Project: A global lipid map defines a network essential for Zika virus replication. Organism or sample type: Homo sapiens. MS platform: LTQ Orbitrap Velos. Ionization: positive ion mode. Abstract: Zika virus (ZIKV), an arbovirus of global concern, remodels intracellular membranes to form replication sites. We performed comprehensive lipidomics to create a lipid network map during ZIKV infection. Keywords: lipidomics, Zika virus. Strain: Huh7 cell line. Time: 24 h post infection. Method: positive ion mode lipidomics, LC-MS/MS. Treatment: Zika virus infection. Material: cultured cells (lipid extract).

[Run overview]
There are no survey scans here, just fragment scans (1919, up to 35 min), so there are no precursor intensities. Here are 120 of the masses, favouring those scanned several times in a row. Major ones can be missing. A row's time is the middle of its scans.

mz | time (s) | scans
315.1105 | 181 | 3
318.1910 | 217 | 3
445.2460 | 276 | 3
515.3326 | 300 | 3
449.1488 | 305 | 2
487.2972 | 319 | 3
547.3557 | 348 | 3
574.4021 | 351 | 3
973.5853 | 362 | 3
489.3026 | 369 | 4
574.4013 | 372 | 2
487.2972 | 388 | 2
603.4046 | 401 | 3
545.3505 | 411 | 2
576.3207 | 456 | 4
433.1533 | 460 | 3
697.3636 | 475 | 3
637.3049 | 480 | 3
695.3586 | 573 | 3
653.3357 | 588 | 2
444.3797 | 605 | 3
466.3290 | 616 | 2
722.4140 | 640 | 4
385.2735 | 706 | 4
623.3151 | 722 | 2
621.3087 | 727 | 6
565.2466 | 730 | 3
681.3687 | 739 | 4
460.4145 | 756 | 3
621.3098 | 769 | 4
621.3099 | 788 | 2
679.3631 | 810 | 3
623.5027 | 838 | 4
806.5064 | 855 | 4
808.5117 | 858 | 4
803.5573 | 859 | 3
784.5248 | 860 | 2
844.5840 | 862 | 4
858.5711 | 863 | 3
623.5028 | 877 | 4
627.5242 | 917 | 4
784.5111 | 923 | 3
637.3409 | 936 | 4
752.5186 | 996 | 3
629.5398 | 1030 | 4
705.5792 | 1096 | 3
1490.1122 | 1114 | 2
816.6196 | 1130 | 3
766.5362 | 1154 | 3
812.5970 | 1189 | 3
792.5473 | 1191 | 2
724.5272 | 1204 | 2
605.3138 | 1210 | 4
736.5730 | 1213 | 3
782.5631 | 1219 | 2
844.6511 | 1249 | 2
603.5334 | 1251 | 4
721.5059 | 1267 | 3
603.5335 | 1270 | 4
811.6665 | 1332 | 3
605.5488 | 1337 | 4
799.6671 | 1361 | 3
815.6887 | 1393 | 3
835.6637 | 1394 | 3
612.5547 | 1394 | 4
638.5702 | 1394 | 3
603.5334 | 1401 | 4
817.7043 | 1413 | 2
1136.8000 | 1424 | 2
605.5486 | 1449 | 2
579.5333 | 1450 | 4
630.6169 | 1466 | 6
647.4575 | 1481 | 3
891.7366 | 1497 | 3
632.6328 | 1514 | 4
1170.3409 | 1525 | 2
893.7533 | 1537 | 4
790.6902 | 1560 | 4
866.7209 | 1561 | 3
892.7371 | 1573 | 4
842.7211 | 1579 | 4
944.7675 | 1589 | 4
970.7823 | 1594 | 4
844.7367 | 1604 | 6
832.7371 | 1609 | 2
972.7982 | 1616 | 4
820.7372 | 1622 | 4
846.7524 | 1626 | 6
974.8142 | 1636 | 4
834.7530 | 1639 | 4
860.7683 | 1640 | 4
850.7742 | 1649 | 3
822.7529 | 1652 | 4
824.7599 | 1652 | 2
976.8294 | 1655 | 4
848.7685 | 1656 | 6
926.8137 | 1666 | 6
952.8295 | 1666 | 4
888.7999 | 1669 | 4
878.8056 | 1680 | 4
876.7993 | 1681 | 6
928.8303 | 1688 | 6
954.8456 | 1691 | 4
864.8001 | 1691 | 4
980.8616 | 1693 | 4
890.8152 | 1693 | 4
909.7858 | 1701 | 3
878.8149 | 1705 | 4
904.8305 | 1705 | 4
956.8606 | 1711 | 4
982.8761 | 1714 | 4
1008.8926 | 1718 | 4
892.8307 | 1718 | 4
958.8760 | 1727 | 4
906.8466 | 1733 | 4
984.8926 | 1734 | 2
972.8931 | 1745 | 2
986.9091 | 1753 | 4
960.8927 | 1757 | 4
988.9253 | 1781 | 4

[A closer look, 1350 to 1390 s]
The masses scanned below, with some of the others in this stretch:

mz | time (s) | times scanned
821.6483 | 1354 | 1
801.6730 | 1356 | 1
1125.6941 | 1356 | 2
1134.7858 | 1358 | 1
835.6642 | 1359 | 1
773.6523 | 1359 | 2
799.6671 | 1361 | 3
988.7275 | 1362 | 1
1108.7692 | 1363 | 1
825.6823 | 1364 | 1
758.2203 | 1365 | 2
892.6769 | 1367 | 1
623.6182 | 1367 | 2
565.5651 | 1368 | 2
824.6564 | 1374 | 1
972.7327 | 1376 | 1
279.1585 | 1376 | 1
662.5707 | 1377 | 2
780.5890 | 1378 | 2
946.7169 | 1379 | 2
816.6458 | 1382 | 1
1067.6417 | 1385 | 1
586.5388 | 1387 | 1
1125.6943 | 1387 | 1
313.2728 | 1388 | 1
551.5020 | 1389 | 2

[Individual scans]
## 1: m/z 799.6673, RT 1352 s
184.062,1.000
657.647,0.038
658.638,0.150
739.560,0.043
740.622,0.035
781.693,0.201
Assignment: Tentative composition C46H92N2O6P+. This scan alone may not settle the call.

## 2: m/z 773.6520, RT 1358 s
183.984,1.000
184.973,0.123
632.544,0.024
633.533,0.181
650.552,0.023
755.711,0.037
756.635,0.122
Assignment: The ion is C44H90N2O6P+. This scan alone may not settle the call. Much of the strong signal is not assigned to this ion.

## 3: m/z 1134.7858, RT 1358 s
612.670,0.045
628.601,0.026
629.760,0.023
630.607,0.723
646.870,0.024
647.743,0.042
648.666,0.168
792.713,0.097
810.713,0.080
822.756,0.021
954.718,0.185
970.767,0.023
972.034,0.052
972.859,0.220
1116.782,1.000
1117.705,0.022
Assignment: Fragment formulas: 648.666 C43H86NO2+, 647.743 C46H95+. The ion is C60H112NO18+.

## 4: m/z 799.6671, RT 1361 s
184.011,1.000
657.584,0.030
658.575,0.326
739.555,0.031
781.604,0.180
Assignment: The ion is C46H92N2O6P+. This scan alone may not settle the call.

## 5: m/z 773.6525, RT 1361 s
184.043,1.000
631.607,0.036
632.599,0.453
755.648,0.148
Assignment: Tentatively the lipid SM 39:1;O2 (C44H89N2O6P, [M+H]+). This scan alone may not settle the call.

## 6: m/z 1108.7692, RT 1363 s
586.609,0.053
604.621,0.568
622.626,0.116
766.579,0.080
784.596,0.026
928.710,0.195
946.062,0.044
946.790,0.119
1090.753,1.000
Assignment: Neutral losses: C6H12O6 to 928.710. Fragment formulas: 946.790 C54H108NO11+, 928.710 C52H98NO12+. Ion C58H110NO18+, likely [M+H]+ of C58H109NO18; structure open.

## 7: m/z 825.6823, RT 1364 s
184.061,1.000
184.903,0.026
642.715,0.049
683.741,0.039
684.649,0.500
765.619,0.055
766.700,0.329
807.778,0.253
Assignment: Tentative composition C48H94N2O6P+. This scan alone may not settle the call.

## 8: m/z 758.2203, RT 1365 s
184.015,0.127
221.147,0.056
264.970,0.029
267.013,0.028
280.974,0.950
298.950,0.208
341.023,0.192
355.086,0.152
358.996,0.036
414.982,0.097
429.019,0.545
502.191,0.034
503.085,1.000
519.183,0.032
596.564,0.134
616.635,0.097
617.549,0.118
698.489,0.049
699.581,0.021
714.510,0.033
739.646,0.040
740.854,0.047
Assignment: Reads as siloxane background ion. This scan alone may not settle the call.

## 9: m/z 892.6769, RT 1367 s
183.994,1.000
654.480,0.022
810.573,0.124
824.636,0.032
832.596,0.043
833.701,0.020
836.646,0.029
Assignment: [M+H]+ of PC 44:5, C52H94NO8P. This scan alone may not settle the call.

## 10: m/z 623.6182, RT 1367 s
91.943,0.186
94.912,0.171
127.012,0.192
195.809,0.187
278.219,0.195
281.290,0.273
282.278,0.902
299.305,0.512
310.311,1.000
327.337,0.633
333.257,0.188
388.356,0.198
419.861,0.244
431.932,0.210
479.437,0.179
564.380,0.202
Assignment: Reads as inorganic or metal-containing ion. This scan alone may not settle the call.

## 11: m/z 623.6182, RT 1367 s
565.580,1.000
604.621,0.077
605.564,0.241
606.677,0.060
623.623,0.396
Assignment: Reads as inorganic or metal-containing ion.

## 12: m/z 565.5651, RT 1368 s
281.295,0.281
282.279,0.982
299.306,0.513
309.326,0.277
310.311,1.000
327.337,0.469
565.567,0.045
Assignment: Assigned product ions: 327.337 C20H43N2O+, 310.311 C20H40NO+, 299.306 C18H39N2O+, 282.279 C18H36NO+. Tentatively N-[2-(hexadecanoylamino)ethyl]octadecanamide, CCCCCCCCCCCCCCCCCC(=O)NCCNC(=O)CCCCCCCCCCCCCCC or a related isomer (C36H72N2O2, [M+H]+). Class: Fatty Acyls.

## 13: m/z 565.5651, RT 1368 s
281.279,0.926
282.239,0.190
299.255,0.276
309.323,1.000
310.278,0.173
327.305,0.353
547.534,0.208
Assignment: The ion is C36H73N2O2+. This scan alone may not settle the call. Much of the strong signal is not assigned to this ion.

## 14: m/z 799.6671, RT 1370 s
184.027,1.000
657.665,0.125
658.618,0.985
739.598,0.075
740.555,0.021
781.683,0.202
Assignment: Tentative composition C46H92N2O6P+. This scan alone may not settle the call.

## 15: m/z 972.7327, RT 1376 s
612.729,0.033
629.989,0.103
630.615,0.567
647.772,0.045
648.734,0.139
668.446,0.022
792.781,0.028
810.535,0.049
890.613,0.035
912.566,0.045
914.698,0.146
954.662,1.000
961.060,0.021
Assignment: Tentative composition C54H102NO13+.

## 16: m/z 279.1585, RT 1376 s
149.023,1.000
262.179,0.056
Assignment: Ion C16H23O4+, likely [M+H]+ of C16H22O4; structure open. Class: Benzene and substituted derivatives.
Chance of each structure for C16H22O4 [M+H]+: Dibutyl phthalate, CCCCOC(=O)c1ccccc1C(=O)OCCCC (29%); Diisobutyl phthalate, CC(C)COC(=O)c1ccccc1C(=O)OCC(C)C (9%); Octyl hydrogen phthalate, CCCCCCCCOC(=O)c1ccccc1C(=O)O (7%); other (55%)

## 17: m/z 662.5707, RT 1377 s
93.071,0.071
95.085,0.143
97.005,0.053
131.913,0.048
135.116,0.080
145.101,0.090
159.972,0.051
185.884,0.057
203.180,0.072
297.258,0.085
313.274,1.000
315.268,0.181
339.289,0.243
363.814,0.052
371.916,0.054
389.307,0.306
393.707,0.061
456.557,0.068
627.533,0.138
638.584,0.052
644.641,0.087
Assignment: Fragment formulas: 339.289 C21H39O3+, 313.274 C19H37O3+. diacylglycerol; DG 16:0_22:4; C41H72O5; [M+NH4]+.

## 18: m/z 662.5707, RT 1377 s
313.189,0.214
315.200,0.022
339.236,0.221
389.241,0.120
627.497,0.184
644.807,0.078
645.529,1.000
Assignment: The ion is C41H76NO5+. This scan alone may not settle the call.

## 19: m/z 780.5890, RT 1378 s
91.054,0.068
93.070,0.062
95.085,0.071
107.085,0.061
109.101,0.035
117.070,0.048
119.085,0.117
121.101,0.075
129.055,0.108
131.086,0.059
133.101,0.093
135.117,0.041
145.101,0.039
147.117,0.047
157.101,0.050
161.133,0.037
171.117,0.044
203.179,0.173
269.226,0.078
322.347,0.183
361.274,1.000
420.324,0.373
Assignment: Fragments: 420.324 C22H47NO4P+, 361.274 C23H37O3+, 322.347 C22H44N+, 203.179 C15H23+. The ion is C45H83NO7P+. Class: Glycerophospholipids.

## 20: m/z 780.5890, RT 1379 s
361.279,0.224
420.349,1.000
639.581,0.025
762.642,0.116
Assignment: Tentative composition C45H83NO7P+. This scan alone may not settle the call.

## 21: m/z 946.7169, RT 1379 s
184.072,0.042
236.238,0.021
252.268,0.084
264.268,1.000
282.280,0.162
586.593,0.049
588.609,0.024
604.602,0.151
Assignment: Ion C52H100NO13+, likely [M+H]+ of C52H99NO13; structure open. Class: Sphingolipids.

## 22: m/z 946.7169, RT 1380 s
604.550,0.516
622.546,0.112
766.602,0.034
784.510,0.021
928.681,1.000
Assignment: Ion C52H100NO13+, likely [M+H]+ of C52H99NO13; structure open. Class: Sphingolipids. This scan alone may not settle the call.

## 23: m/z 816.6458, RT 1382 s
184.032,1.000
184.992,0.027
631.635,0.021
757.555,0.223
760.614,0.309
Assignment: Tentative composition C46H91NO8P+. This scan alone may not settle the call.

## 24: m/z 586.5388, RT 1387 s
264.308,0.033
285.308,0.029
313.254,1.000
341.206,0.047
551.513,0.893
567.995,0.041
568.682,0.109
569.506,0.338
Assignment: Tentative composition C35H72NO5+. This scan alone may not settle the call.

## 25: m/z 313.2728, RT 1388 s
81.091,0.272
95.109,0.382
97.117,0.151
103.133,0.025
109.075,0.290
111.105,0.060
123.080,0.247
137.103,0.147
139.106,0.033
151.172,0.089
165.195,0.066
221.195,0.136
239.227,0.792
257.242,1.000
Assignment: Tentative composition C19H37O3+. This scan alone may not settle the call. Much of the strong signal is not assigned to this ion.

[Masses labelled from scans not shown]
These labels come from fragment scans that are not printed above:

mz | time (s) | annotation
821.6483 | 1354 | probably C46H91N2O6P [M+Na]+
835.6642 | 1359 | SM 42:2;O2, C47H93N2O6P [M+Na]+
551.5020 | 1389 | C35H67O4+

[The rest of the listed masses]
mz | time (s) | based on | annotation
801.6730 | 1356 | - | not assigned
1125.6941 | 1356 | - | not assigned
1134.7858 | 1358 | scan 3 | probably C60H112NO18+
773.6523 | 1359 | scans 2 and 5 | tentatively SM 39:1;O2, C44H89N2O6P [M+H]+
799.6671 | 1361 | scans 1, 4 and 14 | tentatively C46H92N2O6P+
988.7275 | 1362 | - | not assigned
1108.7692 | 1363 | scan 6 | probably C58H109NO18 [M+H]+
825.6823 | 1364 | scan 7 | tentatively C48H94N2O6P+
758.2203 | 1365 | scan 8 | probably a siloxane background ion
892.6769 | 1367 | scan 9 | likely PC 44:5, C52H94NO8P [M+H]+
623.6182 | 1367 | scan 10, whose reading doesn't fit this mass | not assigned
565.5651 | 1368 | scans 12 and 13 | tentatively N-[2-(hexadecanoylamino)ethyl]octadecanamide or an isomer, C36H72N2O2 [M+H]+, usually a lab contaminant
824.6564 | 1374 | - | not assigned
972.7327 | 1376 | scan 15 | tentatively C54H102NO13+
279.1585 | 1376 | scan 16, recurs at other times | probably C16H22O4 [M+H]+ (perhaps background, or a peak's tail)
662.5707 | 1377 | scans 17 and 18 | DG 16:0_22:4, C41H72O5 [M+NH4]+
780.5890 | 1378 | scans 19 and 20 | C45H83NO7P+
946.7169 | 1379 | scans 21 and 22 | probably C52H99NO13 [M+H]+
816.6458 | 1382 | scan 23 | tentatively C46H91NO8P+
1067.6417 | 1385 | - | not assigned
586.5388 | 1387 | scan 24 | tentatively C35H72NO5+
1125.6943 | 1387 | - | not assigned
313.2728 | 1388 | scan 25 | tentatively C19H37O3+ (the spectrum may be mixed)